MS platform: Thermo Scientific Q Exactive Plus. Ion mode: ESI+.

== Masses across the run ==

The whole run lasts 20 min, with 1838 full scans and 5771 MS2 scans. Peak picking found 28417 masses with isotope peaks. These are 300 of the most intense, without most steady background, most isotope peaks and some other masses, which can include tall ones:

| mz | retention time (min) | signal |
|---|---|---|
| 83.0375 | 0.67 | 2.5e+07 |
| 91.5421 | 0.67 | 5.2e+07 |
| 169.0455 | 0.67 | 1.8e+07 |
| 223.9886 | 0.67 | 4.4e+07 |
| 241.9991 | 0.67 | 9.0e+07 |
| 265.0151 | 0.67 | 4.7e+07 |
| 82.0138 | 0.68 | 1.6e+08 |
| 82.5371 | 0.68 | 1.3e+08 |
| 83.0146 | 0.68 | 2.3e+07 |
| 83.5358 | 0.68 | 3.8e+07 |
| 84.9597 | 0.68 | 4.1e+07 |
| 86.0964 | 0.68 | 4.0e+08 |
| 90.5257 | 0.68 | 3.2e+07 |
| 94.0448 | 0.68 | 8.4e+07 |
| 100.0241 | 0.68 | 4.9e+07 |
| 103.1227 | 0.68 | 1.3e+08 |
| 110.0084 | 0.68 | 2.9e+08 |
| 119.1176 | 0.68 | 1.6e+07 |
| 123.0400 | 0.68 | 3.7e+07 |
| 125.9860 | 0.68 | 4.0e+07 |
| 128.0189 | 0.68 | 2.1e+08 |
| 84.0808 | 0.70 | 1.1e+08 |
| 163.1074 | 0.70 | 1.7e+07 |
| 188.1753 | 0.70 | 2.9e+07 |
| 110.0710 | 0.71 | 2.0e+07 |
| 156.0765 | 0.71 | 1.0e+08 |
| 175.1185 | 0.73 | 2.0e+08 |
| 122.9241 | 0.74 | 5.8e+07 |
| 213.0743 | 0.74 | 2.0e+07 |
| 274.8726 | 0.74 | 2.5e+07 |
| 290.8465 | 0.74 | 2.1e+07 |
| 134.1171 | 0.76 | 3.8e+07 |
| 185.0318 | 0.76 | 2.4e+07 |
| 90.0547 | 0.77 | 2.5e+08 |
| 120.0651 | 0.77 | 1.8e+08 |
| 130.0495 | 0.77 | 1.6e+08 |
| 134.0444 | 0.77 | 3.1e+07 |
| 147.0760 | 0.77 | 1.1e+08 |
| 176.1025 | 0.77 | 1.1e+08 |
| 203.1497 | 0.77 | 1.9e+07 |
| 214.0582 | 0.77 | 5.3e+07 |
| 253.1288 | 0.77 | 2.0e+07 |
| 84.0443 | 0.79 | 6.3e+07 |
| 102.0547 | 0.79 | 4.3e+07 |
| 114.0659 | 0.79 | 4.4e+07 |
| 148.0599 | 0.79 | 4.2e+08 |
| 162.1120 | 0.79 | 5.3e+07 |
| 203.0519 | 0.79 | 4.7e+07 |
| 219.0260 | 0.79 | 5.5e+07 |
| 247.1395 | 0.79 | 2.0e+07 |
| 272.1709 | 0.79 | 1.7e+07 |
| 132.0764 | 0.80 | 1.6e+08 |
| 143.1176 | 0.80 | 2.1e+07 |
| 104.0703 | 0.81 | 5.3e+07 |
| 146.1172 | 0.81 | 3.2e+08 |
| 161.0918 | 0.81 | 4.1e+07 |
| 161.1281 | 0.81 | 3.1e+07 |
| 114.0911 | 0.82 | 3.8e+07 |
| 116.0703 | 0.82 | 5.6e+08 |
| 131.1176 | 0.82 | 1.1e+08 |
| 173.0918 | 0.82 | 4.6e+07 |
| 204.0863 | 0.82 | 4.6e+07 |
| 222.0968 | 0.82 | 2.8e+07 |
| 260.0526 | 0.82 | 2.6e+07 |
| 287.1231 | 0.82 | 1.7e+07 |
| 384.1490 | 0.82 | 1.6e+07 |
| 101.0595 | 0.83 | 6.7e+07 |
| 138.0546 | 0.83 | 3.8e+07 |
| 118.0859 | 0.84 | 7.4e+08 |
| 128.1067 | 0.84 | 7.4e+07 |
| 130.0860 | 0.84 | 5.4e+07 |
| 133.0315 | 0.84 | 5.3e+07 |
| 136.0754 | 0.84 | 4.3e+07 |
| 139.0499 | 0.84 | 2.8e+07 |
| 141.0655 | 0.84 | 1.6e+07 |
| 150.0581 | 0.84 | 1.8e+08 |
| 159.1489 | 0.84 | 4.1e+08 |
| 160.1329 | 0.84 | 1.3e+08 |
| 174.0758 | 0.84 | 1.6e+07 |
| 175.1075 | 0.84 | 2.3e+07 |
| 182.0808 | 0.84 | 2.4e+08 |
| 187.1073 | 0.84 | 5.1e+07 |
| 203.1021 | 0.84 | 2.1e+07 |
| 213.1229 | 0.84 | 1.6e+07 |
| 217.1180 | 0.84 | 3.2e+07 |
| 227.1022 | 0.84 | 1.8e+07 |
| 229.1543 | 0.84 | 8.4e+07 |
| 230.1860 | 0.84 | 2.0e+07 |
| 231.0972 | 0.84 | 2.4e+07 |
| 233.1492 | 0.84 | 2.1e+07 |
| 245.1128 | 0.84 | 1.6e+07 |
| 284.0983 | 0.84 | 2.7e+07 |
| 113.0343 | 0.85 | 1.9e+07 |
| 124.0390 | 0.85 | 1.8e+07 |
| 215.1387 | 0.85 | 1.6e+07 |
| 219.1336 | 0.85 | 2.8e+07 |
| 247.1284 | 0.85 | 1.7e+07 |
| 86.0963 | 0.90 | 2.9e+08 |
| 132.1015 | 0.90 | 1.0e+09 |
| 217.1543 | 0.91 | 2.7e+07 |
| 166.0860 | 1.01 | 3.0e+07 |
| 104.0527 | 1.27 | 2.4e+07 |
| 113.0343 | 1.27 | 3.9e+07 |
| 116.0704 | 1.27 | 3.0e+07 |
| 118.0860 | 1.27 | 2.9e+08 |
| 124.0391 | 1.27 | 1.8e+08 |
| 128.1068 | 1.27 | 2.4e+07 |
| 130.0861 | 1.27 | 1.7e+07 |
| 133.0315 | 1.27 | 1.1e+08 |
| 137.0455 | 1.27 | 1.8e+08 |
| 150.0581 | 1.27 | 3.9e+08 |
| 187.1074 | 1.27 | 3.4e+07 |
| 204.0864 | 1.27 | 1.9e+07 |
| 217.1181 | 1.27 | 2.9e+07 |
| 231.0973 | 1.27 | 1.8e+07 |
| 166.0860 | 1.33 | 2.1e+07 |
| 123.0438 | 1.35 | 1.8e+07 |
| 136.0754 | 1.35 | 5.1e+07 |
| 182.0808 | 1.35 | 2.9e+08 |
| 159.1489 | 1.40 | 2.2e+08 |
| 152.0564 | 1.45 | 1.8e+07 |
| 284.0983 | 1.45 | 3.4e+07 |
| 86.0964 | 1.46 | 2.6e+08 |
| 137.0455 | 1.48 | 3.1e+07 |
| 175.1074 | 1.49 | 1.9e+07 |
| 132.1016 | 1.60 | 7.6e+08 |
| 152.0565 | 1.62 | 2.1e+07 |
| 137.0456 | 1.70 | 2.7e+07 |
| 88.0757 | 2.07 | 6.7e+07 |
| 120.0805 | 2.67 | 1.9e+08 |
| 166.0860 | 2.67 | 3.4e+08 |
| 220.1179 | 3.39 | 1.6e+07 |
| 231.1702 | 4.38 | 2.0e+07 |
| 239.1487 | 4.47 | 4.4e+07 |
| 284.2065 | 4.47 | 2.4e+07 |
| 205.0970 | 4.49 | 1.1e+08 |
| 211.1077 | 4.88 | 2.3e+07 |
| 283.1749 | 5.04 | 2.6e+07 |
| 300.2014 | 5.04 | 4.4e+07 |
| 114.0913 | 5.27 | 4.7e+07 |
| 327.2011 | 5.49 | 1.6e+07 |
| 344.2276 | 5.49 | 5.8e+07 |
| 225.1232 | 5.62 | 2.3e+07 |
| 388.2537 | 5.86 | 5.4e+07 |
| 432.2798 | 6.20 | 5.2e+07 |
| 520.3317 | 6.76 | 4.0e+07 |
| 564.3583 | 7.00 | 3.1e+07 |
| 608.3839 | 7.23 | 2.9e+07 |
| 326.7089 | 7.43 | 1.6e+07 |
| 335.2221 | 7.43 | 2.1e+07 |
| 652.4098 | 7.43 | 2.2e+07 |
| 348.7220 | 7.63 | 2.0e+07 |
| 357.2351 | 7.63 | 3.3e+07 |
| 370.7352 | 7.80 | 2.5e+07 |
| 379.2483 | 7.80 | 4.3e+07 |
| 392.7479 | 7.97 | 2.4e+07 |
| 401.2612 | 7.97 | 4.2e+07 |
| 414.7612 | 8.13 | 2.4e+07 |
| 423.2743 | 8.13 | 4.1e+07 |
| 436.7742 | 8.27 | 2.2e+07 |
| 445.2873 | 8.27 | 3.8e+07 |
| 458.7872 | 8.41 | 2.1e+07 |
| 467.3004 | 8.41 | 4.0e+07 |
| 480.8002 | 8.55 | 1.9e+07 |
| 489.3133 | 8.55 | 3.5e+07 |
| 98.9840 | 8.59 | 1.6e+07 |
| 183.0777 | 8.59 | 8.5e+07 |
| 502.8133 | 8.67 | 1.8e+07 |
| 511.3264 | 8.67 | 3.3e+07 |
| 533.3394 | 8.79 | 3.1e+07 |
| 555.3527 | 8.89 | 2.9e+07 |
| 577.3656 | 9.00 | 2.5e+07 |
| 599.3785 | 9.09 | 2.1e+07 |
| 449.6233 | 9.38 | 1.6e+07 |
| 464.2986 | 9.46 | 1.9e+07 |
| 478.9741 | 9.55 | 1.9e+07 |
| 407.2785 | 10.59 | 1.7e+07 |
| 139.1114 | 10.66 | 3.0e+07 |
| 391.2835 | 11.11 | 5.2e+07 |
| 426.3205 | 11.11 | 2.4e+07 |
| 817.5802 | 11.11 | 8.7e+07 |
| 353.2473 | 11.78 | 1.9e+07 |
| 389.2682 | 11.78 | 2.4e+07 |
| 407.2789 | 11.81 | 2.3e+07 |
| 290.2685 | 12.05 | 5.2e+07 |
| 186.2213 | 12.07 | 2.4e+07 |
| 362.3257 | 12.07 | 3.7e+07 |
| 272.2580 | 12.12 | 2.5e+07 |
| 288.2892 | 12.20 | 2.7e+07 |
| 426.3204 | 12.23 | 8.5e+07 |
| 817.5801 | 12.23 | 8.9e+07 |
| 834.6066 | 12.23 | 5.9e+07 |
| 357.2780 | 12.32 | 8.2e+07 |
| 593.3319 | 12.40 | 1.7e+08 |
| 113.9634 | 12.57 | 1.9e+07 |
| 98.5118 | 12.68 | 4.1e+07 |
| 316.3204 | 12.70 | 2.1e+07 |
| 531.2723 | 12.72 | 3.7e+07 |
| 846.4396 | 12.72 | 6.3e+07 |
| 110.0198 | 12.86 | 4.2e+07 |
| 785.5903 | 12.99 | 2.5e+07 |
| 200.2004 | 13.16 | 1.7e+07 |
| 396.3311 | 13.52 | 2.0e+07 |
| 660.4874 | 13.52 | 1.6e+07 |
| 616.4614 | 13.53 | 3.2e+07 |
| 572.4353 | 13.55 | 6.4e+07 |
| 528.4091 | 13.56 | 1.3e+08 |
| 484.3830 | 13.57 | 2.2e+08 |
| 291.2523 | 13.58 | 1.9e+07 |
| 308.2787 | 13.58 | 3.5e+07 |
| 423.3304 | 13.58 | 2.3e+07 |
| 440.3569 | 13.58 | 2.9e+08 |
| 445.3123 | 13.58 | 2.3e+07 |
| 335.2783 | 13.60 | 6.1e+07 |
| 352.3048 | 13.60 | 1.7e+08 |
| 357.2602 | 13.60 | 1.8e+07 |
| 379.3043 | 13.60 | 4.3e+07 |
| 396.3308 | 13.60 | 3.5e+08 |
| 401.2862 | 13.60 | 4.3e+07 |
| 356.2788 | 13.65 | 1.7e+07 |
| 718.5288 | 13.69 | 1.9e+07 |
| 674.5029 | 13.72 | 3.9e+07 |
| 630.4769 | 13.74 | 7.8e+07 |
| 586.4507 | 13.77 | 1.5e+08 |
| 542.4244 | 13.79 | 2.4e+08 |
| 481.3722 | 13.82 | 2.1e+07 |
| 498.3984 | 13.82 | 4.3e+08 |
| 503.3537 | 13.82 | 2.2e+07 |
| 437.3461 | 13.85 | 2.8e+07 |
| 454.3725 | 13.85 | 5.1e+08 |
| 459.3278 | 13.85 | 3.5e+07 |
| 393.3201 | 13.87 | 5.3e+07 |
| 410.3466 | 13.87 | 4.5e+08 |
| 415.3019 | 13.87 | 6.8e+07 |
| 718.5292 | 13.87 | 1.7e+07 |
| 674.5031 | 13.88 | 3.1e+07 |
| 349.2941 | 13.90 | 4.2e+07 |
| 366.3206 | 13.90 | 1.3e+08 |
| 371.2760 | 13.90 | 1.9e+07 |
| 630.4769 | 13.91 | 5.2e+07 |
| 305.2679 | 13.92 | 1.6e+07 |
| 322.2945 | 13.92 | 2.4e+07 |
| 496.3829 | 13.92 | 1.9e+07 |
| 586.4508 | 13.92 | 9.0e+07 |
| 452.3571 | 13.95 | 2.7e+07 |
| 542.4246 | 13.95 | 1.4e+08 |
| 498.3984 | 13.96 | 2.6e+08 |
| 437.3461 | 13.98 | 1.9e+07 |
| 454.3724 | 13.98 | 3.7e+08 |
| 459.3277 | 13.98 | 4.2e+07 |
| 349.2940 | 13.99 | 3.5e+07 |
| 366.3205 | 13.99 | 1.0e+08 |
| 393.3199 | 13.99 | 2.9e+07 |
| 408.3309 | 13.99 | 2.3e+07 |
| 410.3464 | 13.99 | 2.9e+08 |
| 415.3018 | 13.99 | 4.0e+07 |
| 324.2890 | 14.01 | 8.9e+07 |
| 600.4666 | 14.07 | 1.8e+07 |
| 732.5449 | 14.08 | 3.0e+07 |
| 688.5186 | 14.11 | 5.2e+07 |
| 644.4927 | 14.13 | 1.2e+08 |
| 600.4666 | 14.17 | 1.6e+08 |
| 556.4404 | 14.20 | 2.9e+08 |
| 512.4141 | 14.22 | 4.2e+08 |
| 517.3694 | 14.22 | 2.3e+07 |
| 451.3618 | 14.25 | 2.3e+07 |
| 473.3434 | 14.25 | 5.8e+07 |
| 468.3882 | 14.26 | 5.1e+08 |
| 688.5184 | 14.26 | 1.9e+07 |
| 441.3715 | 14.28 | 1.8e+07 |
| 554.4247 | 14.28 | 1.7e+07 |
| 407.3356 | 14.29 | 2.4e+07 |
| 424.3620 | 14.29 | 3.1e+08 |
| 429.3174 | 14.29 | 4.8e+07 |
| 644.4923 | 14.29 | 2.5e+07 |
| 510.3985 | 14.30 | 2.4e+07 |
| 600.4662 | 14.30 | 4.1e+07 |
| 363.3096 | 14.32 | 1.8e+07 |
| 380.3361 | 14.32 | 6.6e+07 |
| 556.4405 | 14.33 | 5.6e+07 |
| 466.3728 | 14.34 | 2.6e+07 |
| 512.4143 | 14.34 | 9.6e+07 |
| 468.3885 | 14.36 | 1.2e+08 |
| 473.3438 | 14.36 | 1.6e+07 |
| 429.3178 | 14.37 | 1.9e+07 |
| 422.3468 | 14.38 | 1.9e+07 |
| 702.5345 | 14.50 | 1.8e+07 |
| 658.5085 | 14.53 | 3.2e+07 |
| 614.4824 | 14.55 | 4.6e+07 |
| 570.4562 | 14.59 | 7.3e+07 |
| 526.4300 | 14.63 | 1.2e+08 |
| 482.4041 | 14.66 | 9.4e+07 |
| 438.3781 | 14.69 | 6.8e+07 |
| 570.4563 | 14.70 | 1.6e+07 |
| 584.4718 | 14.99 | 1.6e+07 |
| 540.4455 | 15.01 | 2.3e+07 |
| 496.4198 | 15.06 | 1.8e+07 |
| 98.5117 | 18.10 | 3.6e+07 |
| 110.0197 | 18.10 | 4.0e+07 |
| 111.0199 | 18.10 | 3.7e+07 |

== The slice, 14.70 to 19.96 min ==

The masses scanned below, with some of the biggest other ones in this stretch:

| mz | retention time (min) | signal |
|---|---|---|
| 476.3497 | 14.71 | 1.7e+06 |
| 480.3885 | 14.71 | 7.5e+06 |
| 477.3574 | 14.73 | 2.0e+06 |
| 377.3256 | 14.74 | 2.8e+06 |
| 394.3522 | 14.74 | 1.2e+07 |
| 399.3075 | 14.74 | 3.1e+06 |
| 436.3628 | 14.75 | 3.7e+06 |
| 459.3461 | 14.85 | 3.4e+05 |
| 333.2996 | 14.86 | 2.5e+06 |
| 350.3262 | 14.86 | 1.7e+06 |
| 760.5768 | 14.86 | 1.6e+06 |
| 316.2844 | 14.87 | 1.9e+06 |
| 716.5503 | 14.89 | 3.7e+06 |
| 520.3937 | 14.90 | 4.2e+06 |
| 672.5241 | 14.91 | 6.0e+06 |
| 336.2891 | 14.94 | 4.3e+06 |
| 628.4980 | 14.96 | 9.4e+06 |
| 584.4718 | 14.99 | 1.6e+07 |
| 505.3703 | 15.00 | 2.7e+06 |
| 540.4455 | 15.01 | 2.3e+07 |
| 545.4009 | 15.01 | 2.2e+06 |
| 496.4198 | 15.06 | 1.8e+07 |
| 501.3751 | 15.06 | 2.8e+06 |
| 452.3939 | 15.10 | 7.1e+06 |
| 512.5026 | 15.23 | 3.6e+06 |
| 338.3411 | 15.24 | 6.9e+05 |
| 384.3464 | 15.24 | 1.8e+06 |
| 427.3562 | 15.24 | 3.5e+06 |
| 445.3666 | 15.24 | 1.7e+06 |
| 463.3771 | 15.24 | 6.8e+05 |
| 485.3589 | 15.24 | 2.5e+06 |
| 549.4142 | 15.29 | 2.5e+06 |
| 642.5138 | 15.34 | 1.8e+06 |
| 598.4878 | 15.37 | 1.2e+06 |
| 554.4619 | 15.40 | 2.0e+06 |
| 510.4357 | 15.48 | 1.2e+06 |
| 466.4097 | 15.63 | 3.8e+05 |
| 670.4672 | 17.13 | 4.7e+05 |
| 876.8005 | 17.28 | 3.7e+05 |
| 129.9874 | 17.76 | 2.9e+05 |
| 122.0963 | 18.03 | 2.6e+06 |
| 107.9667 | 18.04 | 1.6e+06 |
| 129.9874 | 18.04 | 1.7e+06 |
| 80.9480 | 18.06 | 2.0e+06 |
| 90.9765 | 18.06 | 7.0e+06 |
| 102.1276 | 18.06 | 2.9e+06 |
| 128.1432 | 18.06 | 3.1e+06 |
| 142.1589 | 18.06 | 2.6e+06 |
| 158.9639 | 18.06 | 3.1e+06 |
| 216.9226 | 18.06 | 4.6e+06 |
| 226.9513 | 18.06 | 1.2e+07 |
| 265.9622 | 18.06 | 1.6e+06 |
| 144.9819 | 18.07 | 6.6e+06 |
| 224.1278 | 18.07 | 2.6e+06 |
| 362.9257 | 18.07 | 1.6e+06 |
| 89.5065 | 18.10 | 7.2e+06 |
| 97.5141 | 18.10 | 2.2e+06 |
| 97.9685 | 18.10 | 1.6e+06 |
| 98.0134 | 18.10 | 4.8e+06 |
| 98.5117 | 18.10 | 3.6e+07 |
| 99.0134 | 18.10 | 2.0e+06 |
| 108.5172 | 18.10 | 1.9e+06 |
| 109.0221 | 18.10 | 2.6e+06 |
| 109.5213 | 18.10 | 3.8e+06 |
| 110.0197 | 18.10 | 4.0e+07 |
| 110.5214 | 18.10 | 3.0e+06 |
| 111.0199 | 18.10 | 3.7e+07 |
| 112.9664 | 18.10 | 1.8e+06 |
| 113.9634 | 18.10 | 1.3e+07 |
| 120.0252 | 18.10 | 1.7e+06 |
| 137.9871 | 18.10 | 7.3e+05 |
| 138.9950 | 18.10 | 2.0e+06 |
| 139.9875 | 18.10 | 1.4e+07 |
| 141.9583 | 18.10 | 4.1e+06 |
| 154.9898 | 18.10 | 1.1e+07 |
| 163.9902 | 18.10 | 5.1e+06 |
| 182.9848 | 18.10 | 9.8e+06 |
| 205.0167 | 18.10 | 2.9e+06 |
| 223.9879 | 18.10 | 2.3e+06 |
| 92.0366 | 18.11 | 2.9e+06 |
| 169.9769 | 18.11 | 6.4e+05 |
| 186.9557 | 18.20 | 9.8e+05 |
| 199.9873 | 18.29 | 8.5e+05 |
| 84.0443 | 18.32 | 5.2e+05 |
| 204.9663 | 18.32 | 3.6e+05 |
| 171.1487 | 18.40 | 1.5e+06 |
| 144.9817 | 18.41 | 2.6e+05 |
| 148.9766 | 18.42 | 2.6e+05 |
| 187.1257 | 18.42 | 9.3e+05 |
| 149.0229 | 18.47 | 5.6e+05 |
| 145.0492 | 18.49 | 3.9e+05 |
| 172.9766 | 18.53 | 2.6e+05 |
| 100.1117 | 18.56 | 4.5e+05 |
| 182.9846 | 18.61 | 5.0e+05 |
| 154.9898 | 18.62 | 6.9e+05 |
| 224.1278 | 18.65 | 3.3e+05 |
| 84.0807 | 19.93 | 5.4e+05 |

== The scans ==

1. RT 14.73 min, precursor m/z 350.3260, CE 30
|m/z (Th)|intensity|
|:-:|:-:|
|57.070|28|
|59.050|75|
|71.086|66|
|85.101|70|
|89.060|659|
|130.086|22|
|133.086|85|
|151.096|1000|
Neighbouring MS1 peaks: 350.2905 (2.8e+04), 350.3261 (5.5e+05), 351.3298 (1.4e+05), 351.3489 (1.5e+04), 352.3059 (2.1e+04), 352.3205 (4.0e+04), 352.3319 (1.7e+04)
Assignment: C19H44NO4+; most likely C19H40O4 as [M+NH4]+. No structure assigned. (p = 0.94). Class: Organooxygen compounds.
Chance of each structure for C19H40O4 [M+NH4]+:
  0.50 2-[2-(2-tridecoxyethoxy)ethoxy]ethanol, CCCCCCCCCCCCCOCCOCCOCCO
  0.09 2-[2-(2-tridecan-2-yloxyethoxy)ethoxy]ethanol, CCCCCCCCCCCC(C)OCCOCCOCCO
  0.41 something else
Peak assignments:
  59.050: C3H7O+
  71.086: C5H11+
  85.101: C6H13+
  151.096: C6H15O4+

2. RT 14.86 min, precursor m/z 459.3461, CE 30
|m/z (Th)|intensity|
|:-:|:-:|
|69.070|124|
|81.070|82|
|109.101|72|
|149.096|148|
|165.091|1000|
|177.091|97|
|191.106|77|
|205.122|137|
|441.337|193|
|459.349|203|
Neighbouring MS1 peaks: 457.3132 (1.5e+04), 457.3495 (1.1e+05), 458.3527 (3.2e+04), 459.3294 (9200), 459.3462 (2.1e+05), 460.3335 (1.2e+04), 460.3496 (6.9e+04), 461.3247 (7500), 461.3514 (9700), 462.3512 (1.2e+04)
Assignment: Composition C29H47O4+; not identified further. (p = 1.00). Class: Prenol lipids.
Peak assignments:
  69.070: C5H9+
  81.070: C6H9+
  109.101: C8H13+
  149.096: C10H13O+
  165.091: C10H13O2+
  177.091: C11H13O2+
  191.106: C12H15O2+
  205.122: C13H17O2+
  441.337: C29H45O3+
  459.349: precursor

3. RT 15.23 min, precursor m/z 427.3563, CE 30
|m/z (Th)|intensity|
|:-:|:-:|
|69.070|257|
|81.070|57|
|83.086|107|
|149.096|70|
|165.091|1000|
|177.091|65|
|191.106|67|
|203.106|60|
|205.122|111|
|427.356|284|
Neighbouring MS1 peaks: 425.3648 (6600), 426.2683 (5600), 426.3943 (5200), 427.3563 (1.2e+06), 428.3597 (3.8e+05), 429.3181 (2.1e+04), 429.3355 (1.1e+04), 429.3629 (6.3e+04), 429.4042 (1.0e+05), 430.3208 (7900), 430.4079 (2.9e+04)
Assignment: Composition C29H47O2+; not identified further. (p = 0.99). Class: Prenol lipids.
Peak assignments:
  69.070: C5H9+
  81.070: C6H9+
  83.086: C6H11+
  149.096: C10H13O+
  165.091: C10H13O2+
  177.091: C11H13O2+
  191.106: C12H15O2+
  203.106: C13H15O2+
  205.122: C13H17O2+
  427.356: precursor

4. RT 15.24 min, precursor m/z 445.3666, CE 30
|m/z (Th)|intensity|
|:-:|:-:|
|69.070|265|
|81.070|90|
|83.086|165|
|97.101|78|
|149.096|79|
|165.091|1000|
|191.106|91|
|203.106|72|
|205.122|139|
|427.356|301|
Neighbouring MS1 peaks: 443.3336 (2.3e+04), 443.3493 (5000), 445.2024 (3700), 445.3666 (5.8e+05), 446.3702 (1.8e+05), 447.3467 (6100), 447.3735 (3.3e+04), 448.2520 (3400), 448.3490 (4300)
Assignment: Composition C29H49O3+; not identified further. (p = 1.00). Class: Prenol lipids.
Peak assignments:
  69.070: C5H9+
  81.070: C6H9+
  83.086: C6H11+
  97.101: C7H13+
  149.096: C10H13O+
  165.091: C10H13O2+
  191.106: C12H15O2+
  203.106: C13H15O2+
  205.122: C13H17O2+
  427.356: C29H47O2+

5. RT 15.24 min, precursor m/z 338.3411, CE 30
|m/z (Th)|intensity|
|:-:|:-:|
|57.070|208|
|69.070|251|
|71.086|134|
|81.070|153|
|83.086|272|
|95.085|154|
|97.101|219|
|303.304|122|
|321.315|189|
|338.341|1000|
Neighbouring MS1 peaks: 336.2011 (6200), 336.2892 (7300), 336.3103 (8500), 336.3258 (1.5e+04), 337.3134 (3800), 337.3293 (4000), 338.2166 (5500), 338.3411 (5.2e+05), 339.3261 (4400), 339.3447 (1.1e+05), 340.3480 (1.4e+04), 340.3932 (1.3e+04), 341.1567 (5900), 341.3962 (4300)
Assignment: Composition C22H44NO+; not identified further. (p = 1.00). Class: Fatty Acyls.
Peak assignments:
  57.070: C4H9+
  69.070: C5H9+
  71.086: C5H11+
  81.070: C6H9+
  83.086: C6H11+
  95.085: C7H11+
  97.101: C7H13+
  303.304: C22H39+
  321.315: C22H41O+
  338.341: precursor

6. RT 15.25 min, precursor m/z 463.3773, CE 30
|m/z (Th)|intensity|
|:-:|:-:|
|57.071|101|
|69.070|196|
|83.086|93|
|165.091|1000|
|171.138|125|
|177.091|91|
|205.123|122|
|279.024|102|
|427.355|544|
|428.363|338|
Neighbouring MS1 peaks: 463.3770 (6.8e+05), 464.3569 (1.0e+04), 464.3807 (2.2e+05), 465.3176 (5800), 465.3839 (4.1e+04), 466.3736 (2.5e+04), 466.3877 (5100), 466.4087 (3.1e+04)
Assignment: C29H51O4+; most likely C29H50O4 as [M+H]+. No structure assigned. (p = 0.94). Class: Prenol lipids.
Chance of each structure for C29H50O4 [M+H]+:
  0.45 Cc1c(C)c2c(c(C)c1O)CCC(C)(CCCC(C)CCCC(C)(O)CCCC(C)(C)O)O2
  0.07 Cc1c(C)c2c(c(C)c1O)CCC(C)(CCCC(C)CC(O)CC(C)CCCC(C)(C)O)O2
  0.04 CC1=C(C)C(=O)C(CCC(C)(O)CCCC(C)CCCC(C)CCCC(C)CO)=C(C)C1=O
  0.44 something else
Peak assignments:
  57.071: C4H9+
  69.070: C5H9+
  83.086: C6H11+
  165.091: C10H13O2+
  171.138: C10H19O2+
  177.091: C11H13O2+
  205.123: C13H17O2+
  428.363: C29H48O2+•

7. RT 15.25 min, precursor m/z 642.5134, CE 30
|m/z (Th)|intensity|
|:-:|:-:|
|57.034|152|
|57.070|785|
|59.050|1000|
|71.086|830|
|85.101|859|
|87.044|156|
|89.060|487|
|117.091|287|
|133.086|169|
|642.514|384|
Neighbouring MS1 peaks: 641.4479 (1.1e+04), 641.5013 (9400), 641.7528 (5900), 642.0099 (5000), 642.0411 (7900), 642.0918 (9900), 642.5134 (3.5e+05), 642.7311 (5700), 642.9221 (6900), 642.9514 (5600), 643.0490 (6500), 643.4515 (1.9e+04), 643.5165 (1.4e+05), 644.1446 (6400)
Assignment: C33H72NO10+; most likely C33H68O10 as [M+NH4]+. No structure assigned. (p = 0.97). Class: Organooxygen compounds.
Chance of each structure for C33H68O10 [M+NH4]+:
  0.21 CCCCCCCCCCOCC(C)OCC(C)OCC(C)OCC(C)OCC(C)OCCOCCOCCOCCO (in silico)
  0.79 something else
Peak assignments:
  57.034: C3H5O+
  57.070: C4H9+
  59.050: C3H7O+
  71.086: C5H11+
  85.101: C6H13+
  87.044: C4H7O2+
  89.060: C4H9O2+
  117.091: C6H13O2+
  133.086: C6H13O3+
  642.514: precursor

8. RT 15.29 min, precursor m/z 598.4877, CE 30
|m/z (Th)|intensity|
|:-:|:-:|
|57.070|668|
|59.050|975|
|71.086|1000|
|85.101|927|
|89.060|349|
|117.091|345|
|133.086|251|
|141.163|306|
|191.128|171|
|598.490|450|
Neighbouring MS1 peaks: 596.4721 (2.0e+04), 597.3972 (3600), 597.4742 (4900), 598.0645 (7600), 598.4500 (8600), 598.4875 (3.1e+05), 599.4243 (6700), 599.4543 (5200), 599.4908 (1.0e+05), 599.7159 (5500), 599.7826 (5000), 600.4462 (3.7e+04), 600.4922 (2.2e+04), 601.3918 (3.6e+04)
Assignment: C31H68NO9+; most likely C31H64O9 as [M+NH4]+. No structure assigned. (p = 0.91). Class: Organooxygen compounds.
Chance of each structure for C31H64O9 [M+NH4]+:
  0.13 CCCCCCCCCCOCC(C)OCC(C)OCC(C)OCC(C)OCC(C)OCCOCCOCCO (in silico)
  0.87 something else
Peak assignments:
  57.070: C4H9+
  59.050: C3H7O+
  71.086: C5H11+
  85.101: C6H13+
  117.091: C6H13O2+
  141.163: C10H21+
  191.128: C9H19O4+
  598.490: precursor

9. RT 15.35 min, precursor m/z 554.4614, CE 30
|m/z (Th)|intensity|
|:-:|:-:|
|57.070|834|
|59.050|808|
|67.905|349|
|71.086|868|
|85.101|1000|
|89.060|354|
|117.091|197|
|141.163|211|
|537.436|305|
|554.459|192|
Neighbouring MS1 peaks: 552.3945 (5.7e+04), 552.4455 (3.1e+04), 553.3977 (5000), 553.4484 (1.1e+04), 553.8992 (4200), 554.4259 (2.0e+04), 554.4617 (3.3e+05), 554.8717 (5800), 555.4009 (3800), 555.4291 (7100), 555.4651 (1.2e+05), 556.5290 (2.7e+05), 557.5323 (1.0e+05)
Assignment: C29H64NO8+; most likely C29H60O8 as [M+NH4]+. No structure assigned. (p = 0.95). Class: Organooxygen compounds.
Chance of each structure for C29H60O8 [M+NH4]+:
  0.22 CCCCCCCCCCOCC(C)OCC(C)OCC(C)OCC(C)OCC(C)OCCOCCO (in silico)
  0.78 something else
Peak assignments:
  57.070: C4H9+
  59.050: C3H7O+
  71.086: C5H11+
  85.101: C6H13+
  117.091: C6H13O2+
  141.163: C10H21+
  537.436: C29H61O8+
  554.459: precursor

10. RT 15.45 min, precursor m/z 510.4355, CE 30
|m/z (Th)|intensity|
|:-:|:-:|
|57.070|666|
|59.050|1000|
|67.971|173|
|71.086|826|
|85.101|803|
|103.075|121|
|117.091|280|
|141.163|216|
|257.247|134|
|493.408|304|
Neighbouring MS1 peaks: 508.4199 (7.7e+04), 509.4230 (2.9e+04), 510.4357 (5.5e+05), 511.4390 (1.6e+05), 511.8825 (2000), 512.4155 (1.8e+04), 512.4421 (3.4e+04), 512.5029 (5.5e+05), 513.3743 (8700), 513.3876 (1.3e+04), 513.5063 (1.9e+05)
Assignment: C27H60NO7+; most likely C27H56O7 as [M+NH4]+. No structure assigned. (p = 0.98). Class: Organooxygen compounds.
Peak assignments:
  57.070: C4H9+
  59.050: C3H7O+
  71.086: C5H11+
  85.101: C6H13+
  103.075: C5H11O2+
  117.091: C6H13O2+
  141.163: C10H21+
  257.247: C16H33O2+
  493.408: C27H57O7+

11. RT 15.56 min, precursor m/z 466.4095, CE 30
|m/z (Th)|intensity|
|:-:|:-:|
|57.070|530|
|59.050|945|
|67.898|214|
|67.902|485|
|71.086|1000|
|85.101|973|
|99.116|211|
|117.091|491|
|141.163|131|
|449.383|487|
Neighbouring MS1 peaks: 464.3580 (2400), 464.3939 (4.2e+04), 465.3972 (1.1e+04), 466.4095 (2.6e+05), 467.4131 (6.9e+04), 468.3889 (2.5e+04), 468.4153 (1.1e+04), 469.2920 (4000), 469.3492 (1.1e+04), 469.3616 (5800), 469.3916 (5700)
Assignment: C25H56NO6+; most likely C25H52O6 as [M+NH4]+. No structure assigned. (p = 0.96). Class: Organooxygen compounds.
Chance of each structure for C25H52O6 [M+NH4]+:
  0.17 CCCCCCCCCCOC(C)COC(C)COC(C)COC(C)COC(C)CO
  0.16 CCCCCCCCCCOCC(C)OCC(C)OCC(C)OCC(C)OCC(C)O (in silico)
  0.67 something else
Peak assignments:
  57.070: C4H9+
  59.050: C3H7O+
  71.086: C5H11+
  85.101: C6H13+
  99.116: C7H15+
  117.091: C6H13O2+
  141.163: C10H21+
  449.383: C25H53O6+

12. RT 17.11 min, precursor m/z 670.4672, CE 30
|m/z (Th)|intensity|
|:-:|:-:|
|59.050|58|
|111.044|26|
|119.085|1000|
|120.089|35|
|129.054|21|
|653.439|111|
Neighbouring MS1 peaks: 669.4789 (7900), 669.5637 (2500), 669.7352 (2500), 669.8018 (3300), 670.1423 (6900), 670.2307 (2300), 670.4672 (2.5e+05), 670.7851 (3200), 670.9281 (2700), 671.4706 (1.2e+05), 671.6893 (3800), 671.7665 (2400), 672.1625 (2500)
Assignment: Ion formula probably C40H64NO7+. (p = 0.77).
Peak assignments:
  59.050: C3H7O+
  119.085: C9H11+
  653.439: C40H61O7+

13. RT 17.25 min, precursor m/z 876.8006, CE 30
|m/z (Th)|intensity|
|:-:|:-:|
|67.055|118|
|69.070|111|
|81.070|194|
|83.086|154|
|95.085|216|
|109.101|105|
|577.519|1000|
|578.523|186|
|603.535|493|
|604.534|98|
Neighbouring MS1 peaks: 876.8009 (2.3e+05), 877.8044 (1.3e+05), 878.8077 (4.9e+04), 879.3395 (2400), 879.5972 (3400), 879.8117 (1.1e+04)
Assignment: triacylglycerol; TG 52:2; C55H102O6; [M+NH4]+.
Peak assignments:
  67.055: C5H7+
  69.070: C5H9+
  81.070: C6H9+
  83.086: C6H11+
  95.085: C7H11+
  109.101: C8H13+
  577.519: C37H69O4+
  603.535: C39H71O4+

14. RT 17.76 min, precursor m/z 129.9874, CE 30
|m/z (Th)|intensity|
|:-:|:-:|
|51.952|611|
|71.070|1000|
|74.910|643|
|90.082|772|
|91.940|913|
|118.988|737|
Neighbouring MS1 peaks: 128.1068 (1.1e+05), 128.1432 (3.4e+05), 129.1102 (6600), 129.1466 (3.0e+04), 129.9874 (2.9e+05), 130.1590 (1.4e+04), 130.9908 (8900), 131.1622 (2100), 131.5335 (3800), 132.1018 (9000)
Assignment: Reads as inorganic or metal-containing ion. (p = 0.65)

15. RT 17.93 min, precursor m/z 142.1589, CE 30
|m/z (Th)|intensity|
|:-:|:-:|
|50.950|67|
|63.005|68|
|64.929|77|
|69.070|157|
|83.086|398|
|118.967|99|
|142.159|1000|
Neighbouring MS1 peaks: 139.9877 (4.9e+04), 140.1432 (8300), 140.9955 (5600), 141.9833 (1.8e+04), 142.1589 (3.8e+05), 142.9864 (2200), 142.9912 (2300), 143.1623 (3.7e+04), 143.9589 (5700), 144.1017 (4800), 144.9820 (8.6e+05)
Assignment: Composition C9H20N+; not identified further. (p = 1.00).
Peak assignments:
  69.070: C5H9+
  83.086: C6H11+
  142.159: precursor

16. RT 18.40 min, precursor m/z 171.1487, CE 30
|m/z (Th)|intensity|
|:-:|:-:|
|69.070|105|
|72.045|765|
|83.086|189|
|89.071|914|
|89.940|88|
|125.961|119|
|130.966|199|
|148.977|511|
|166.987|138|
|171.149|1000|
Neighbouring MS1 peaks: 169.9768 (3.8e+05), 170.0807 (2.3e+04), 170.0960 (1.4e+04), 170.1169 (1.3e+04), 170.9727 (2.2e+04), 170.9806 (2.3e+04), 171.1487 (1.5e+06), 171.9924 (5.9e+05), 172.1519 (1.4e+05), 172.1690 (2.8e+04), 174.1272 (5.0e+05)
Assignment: [M+H]+ of C9H18N2O; best candidate, uncertain: 3-Cyclohexyl-1,1-dimethylurea, CN(C)C(=O)NC1CCCCC1. (p = 0.59).
Chance of each structure for C9H18N2O [M+H]+:
  0.59 3-Cyclohexyl-1,1-dimethylurea, CN(C)C(=O)NC1CCCCC1
  0.41 something else
Peak assignments:
  69.070: C5H9+
  72.045: C3H6NO+
  83.086: C6H11+
  89.071: C3H9N2O+
  171.149: precursor

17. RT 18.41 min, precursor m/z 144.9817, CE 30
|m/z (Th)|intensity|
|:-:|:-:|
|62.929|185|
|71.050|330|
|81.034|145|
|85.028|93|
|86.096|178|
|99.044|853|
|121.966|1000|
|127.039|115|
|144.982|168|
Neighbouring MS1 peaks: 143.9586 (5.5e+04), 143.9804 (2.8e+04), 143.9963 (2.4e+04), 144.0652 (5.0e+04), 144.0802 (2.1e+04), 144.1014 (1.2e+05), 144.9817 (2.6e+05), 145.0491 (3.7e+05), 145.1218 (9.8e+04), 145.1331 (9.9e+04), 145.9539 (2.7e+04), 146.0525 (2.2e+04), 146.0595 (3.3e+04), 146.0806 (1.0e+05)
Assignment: Reads as inorganic or metal-containing ion. This scan alone may not settle the call. (p = 0.76) The spectrum may be mixed.

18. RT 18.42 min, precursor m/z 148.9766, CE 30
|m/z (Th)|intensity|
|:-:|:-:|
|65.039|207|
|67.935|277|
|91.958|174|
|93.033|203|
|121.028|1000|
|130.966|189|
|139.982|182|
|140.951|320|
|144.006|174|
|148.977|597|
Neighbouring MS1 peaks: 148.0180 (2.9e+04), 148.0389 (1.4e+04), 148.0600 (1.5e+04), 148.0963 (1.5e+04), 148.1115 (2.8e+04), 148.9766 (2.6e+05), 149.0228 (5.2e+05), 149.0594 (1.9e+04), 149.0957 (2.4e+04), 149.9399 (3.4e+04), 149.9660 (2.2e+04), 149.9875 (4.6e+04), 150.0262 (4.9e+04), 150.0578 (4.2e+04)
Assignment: Reads as inorganic or metal-containing ion. This scan alone may not settle the call. (p = 0.78) The spectrum may be mixed.

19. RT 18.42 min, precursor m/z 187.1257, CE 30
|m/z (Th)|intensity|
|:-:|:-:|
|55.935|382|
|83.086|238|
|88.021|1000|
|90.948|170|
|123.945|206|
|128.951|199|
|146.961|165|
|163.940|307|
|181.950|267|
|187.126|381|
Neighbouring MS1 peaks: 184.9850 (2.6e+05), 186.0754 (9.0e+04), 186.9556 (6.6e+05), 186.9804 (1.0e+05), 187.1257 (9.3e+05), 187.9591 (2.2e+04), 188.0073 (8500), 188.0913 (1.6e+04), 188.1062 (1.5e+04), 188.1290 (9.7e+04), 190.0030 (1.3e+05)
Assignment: Composition C9H19N2S+; not identified further. This scan alone may not settle the call. Much of the strong signal is not assigned to this ion.

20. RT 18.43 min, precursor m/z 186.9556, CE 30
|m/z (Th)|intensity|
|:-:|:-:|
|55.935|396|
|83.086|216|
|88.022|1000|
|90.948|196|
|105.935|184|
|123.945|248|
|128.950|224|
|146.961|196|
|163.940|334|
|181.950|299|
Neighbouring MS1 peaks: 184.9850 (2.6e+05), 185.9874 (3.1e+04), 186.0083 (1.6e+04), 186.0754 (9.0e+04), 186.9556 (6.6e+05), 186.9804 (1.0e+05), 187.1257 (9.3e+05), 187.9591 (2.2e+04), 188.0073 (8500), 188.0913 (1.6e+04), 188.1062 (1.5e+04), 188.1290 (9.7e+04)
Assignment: Reads as inorganic or metal-containing ion. (p = 0.80) The spectrum may be mixed.

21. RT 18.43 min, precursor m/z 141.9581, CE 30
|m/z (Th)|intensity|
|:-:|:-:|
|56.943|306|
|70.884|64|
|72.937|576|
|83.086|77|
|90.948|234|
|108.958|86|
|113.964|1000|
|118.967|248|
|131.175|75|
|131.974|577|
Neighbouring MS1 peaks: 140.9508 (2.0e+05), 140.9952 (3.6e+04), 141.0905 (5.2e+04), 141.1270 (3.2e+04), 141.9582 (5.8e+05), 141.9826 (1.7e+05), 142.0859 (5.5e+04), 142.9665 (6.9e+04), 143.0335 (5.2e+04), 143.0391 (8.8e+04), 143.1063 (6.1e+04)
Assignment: Reads as inorganic or metal-containing ion. (p = 0.80)

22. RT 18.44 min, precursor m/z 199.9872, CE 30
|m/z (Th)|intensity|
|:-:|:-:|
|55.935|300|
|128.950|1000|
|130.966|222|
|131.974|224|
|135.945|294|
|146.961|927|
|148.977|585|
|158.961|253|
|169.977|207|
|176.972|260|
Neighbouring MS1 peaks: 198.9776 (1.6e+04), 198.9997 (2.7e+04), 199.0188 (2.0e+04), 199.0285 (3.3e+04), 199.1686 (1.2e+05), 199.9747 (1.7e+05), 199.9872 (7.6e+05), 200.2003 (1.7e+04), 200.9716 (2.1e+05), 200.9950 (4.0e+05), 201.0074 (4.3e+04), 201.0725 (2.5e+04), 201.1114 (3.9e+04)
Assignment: Reads as inorganic or metal-containing ion. (p = 0.80)

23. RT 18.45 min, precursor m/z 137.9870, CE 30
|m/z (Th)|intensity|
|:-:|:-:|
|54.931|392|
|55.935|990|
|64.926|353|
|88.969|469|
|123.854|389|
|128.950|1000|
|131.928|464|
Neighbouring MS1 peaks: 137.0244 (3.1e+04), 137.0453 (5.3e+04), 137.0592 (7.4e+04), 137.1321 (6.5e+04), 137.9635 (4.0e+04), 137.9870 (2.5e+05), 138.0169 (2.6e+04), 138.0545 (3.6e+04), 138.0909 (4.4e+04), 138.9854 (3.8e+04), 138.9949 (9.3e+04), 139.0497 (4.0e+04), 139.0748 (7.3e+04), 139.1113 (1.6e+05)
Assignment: Reads as inorganic or metal-containing ion. (p = 0.80)

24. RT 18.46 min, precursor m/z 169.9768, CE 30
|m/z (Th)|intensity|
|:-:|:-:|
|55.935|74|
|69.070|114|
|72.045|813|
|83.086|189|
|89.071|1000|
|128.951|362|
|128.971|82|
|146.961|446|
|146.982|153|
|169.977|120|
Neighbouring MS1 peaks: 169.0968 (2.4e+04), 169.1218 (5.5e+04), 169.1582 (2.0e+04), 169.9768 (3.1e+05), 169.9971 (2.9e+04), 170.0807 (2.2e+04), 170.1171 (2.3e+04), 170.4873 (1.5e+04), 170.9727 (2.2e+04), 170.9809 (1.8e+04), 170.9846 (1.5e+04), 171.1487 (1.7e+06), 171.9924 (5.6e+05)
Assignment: Reads as inorganic or metal-containing ion. This scan alone may not settle the call. (p = 0.78)

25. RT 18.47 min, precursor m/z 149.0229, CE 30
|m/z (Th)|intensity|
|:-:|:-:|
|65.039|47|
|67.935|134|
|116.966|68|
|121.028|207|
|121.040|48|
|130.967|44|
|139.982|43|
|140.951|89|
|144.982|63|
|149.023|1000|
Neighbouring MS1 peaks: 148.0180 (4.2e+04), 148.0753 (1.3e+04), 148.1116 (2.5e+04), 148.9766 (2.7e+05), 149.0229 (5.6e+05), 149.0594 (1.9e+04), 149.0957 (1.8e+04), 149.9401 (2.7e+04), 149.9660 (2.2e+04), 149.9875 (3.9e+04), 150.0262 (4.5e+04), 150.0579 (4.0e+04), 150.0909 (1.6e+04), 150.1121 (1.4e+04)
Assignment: Composition C8H5O3+; not identified further.

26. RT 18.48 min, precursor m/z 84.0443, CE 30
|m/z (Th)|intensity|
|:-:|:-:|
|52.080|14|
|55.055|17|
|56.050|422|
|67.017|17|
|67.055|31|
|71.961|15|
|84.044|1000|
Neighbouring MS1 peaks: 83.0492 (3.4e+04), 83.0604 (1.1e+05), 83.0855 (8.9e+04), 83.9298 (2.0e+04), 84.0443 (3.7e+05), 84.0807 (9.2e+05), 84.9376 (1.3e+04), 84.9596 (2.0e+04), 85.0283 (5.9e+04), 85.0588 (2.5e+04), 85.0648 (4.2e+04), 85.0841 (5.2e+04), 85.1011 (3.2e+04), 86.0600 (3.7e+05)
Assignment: C4H6NO+; most likely C4H5NO as [M+H]+. No structure assigned. (p = 0.80) The spectrum may be mixed.
Peak assignments:
  56.050: C3H6N+
  67.017: C4H3O+
  84.044: precursor

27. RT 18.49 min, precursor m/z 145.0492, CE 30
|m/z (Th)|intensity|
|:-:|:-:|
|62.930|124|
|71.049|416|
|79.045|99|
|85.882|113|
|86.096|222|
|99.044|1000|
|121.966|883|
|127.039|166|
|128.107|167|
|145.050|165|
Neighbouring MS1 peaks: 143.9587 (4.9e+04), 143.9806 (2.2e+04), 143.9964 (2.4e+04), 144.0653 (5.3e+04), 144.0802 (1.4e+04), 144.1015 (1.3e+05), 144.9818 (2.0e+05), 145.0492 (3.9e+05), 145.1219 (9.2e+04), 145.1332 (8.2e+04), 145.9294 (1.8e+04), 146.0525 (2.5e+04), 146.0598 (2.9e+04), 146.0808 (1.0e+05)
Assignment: Mass differences fit H2O to 127.039, CH2O2 to 99.044, C2H2O3 to 71.049. Low-mass fragments fit 127.039 C6H7O3+, 99.044 C5H7O2+, 71.049 C4H7O+.

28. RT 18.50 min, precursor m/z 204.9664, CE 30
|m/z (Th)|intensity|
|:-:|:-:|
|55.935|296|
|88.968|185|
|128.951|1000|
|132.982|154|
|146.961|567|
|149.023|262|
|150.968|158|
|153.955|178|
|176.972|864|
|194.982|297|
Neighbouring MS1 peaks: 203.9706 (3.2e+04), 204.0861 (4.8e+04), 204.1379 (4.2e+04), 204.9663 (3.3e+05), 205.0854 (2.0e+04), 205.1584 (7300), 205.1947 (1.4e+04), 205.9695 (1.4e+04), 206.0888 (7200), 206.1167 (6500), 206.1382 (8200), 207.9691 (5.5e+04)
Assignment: Reads as inorganic or metal-containing ion. (p = 0.80)

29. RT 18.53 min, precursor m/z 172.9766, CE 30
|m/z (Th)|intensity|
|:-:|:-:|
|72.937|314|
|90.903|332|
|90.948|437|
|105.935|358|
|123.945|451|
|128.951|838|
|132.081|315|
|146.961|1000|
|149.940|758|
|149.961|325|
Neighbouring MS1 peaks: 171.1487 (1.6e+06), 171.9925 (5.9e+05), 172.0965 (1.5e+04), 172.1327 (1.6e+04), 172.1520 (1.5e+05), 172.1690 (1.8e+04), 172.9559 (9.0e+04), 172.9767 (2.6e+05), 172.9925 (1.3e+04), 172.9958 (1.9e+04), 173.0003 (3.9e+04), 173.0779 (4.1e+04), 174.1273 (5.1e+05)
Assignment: Reads as inorganic or metal-containing ion. (p = 0.80)

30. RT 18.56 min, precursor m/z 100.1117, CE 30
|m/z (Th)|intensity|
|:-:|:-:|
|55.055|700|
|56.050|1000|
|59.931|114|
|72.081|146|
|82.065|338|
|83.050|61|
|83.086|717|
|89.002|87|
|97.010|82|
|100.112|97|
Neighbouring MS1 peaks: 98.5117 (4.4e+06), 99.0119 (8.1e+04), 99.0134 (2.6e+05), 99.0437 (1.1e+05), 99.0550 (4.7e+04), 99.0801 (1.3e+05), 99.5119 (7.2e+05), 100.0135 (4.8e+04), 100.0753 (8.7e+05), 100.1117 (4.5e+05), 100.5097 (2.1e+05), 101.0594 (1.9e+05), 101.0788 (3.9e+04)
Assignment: Ion formula probably C6H14N+. The call may need more than this one scan. (p = 0.78) The spectrum may be mixed.
Chance of each structure for C6H13N [M+H]+:
  0.42 Cyclohexylamine, NC1CCCCC1
  0.58 something else
Peak assignments:
  55.055: C4H7+
  56.050: C3H6N+
  72.081: C4H10N+
  83.086: C6H11+
  100.112: precursor

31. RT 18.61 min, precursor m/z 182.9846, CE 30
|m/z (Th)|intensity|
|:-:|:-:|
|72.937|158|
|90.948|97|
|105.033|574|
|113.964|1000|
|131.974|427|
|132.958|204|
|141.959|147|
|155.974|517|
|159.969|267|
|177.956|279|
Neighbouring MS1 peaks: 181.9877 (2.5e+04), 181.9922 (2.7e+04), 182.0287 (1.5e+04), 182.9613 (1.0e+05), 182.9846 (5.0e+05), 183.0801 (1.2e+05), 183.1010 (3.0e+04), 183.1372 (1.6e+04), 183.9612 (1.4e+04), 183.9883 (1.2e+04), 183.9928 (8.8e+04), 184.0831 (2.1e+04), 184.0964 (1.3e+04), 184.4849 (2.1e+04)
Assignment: Reads as inorganic or metal-containing ion. (p = 0.80)

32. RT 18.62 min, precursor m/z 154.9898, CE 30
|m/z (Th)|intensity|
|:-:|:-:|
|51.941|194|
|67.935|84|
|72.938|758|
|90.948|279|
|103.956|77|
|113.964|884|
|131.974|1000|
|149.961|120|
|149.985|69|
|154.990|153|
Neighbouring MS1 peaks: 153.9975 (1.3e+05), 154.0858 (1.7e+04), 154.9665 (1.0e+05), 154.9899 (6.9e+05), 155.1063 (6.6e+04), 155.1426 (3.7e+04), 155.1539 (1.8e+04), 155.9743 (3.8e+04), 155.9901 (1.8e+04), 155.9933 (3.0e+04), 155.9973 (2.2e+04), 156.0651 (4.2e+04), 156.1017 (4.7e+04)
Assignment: Reads as inorganic or metal-containing ion. (p = 0.80)

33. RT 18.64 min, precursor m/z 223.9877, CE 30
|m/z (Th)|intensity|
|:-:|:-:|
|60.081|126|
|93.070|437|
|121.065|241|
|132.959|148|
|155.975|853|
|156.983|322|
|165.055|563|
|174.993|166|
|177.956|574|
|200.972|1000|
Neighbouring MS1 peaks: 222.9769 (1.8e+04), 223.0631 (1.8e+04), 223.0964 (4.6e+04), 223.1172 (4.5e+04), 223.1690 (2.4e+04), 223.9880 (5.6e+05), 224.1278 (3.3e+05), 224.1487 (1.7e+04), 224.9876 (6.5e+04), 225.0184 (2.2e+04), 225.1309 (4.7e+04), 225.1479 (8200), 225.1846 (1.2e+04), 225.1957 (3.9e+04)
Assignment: Reads as inorganic or metal-containing ion. This scan alone may not settle the call. (p = 0.78)

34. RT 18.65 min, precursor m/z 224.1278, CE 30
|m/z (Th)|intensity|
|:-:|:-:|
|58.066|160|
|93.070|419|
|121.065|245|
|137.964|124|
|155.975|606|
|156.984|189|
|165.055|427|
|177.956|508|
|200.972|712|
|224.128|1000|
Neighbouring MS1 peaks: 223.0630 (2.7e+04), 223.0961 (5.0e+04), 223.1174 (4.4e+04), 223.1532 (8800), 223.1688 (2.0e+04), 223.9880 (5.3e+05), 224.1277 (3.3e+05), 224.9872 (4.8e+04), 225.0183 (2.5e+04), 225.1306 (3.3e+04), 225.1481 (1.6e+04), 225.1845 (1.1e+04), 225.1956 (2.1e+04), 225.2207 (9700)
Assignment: Ion formula probably C12H18NO3+. Much of the strong signal is not assigned to this ion. The spectrum may be mixed.

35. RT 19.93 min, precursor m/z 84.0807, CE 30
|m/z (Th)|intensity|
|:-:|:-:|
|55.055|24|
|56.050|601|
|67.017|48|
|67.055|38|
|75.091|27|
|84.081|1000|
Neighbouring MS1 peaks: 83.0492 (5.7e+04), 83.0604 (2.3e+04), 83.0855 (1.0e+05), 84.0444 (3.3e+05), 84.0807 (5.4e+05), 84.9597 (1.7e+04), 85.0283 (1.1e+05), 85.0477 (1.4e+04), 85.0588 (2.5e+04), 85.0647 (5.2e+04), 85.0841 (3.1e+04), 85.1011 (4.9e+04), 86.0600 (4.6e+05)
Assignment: C5H10N+; most likely C5H9N as [M+H]+. No structure assigned. (p = 0.86).
Chance of each structure:
  0.08 Pentanenitrile, CCCCC#N as [M+H]+
  0.03 Prolinol, OCC1CCCN1 as [M+H-H2O]+
  0.89 something else
Peak assignments:
  55.055: C4H7+
  56.050: C3H6N+
  67.055: C5H7+
  84.081: precursor

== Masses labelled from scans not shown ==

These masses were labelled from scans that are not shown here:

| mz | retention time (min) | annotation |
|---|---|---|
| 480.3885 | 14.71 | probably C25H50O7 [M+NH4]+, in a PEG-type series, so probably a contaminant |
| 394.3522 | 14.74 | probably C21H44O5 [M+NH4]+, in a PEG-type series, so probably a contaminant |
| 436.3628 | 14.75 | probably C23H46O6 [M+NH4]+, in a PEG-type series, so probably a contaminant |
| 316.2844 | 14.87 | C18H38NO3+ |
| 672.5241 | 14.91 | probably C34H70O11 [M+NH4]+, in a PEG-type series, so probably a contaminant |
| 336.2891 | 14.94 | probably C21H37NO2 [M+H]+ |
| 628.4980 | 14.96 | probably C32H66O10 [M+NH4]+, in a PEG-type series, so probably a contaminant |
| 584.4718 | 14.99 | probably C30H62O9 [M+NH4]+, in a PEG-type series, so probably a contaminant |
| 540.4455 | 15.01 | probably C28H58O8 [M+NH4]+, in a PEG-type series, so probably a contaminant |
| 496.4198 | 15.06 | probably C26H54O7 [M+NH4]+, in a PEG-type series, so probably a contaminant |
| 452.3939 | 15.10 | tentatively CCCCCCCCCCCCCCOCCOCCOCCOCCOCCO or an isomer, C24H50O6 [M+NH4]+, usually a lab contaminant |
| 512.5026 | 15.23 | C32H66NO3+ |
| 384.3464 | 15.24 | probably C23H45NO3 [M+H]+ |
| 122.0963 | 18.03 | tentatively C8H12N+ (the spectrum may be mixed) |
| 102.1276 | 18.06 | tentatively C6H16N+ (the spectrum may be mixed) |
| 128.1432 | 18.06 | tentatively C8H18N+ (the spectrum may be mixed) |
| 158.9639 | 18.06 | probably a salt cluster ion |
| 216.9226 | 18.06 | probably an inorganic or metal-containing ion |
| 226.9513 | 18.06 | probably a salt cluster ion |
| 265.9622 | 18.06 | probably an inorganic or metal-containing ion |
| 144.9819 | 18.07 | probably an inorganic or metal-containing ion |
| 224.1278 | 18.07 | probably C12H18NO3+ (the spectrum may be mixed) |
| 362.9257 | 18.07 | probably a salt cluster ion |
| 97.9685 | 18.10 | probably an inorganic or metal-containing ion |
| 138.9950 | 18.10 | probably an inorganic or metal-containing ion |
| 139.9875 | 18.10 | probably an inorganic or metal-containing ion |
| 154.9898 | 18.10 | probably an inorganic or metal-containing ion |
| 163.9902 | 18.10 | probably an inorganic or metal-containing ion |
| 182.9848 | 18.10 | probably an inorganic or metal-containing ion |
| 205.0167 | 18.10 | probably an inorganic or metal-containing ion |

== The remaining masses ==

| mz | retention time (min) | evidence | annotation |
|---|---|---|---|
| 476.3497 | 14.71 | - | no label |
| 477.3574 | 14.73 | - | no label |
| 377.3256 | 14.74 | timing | probably [M+H]+ of the molecule that gives 394.3522 (C21H44O5), in a PEG-type series, so probably a contaminant |
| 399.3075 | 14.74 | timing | probably [M+Na]+ of the molecule that gives 394.3522 (C21H44O5), in a PEG-type series, so probably a contaminant |
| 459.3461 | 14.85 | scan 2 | C29H47O4+ |
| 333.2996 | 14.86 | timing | probably [M+H]+ of the molecule that gives 350.3262 (C19H40O4) |
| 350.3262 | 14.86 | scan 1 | probably C19H40O4 [M+NH4]+ |
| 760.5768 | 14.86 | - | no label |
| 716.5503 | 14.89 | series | likely an ethoxylated polymer, one of a series 44.026 Da apart in neutral mass |
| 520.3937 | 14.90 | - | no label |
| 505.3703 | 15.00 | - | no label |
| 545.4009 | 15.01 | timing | probably [M+Na]+ of the molecule that gives 540.4455 (C28H58O8), in a PEG-type series, so probably a contaminant |
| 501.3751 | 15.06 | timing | probably [M+Na]+ of the molecule that gives 496.4198 (C26H54O7), in a PEG-type series, so probably a contaminant |
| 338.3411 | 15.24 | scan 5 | C22H44NO+ |
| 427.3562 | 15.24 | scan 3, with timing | probably [M+H-2H2O]+ of the molecule that gives 463.3771 (C29H50O4) |
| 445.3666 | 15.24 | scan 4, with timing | probably [M+H-H2O]+ of the molecule that gives 463.3771 (C29H50O4) |
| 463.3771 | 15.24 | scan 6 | probably C29H50O4 [M+H]+ |
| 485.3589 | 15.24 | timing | probably [M+Na]+ of the molecule that gives 463.3771 (C29H50O4) |
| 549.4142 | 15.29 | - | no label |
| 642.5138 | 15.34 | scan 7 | probably C33H68O10 [M+NH4]+ |
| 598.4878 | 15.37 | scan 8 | probably C31H64O9 [M+NH4]+ |
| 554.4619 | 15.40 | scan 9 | probably C29H60O8 [M+NH4]+ |
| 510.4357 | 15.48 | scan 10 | probably C27H56O7 [M+NH4]+ |
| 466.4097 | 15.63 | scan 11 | probably C25H52O6 [M+NH4]+ |
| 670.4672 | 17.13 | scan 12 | tentatively C40H64NO7+ |
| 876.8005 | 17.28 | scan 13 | TG 52:2, C55H102O6 [M+NH4]+ |
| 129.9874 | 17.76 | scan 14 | probably an inorganic or metal-containing ion |
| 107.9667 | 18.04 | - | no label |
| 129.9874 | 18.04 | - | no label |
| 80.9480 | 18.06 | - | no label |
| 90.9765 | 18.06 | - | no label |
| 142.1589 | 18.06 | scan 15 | C9H20N+ |
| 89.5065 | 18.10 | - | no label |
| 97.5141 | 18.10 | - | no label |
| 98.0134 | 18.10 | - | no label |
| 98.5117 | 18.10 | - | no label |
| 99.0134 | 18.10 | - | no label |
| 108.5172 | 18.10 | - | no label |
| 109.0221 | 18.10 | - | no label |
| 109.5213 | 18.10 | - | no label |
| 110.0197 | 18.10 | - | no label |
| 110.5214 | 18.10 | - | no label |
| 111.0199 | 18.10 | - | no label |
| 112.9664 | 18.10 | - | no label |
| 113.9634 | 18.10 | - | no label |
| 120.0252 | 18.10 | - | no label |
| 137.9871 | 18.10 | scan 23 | probably an inorganic or metal-containing ion |
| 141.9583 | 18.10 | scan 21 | probably an inorganic or metal-containing ion |
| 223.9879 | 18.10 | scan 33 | probably an inorganic or metal-containing ion |
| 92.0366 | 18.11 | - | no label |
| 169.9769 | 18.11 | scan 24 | probably an inorganic or metal-containing ion |
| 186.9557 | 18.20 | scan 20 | probably an inorganic or metal-containing ion |
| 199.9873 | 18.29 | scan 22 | probably an inorganic or metal-containing ion |
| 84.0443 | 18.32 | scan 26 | probably C4H5NO [M+H]+ (the spectrum may be mixed) |
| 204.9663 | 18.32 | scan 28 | probably an inorganic or metal-containing ion |
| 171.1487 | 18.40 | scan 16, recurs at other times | tentatively 3-Cyclohexyl-1,1-dimethylurea, C9H18N2O [M+H]+ (perhaps background, or a peak's tail) |
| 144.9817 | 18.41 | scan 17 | probably an inorganic or metal-containing ion |
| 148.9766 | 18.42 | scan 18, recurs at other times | probably an inorganic or metal-containing ion (perhaps background, or a peak's tail) |
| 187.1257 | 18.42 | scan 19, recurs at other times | probably C9H19N2S+ (the spectrum may be mixed) (perhaps background, or a peak's tail) |
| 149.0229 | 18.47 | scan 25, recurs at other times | probably C8H5O3+ (perhaps background, or a peak's tail) |
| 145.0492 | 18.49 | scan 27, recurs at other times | no label (perhaps background, or a peak's tail) |
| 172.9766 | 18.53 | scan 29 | probably an inorganic or metal-containing ion |
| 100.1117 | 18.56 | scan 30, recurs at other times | tentatively C6H14N+ (the spectrum may be mixed) (perhaps background, or a peak's tail) |
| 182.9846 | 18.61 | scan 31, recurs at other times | probably an inorganic or metal-containing ion (perhaps background, or a peak's tail) |
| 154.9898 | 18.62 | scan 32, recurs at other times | probably an inorganic or metal-containing ion (perhaps background, or a peak's tail) |
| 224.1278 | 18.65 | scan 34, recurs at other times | tentatively C12H18NO3+ (the spectrum may be mixed) (perhaps background, or a peak's tail) |
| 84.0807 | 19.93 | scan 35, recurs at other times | probably C5H9N [M+H]+ (perhaps background, or a peak's tail) |

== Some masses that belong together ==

- At 14.74 min, 3 masses probably come from one molecule, C21H44O5, in a PEG-type series, so probably a contaminant: 394.3522 [M+NH4]+, 377.3256 [M+H]+ and 399.3075 [M+Na]+.
- At 14.86 min, 2 masses probably come from one molecule, C19H40O4: 350.3262 [M+NH4]+ and 333.2996 [M+H]+.
- At 15.01 min, 2 masses probably come from one molecule, C28H58O8, in a PEG-type series, so probably a contaminant: 540.4455 [M+NH4]+ and 545.4009 [M+Na]+.
- At 15.06 min, 2 masses probably come from one molecule, C26H54O7, in a PEG-type series, so probably a contaminant: 496.4198 [M+NH4]+ and 501.3751 [M+Na]+.
- At 15.24 min, 4 masses probably come from one molecule, C29H50O4: 463.3771 [M+H]+, 485.3589 [M+Na]+, 445.3666 [M+H-H2O]+ and 427.3562 [M+H-2H2O]+.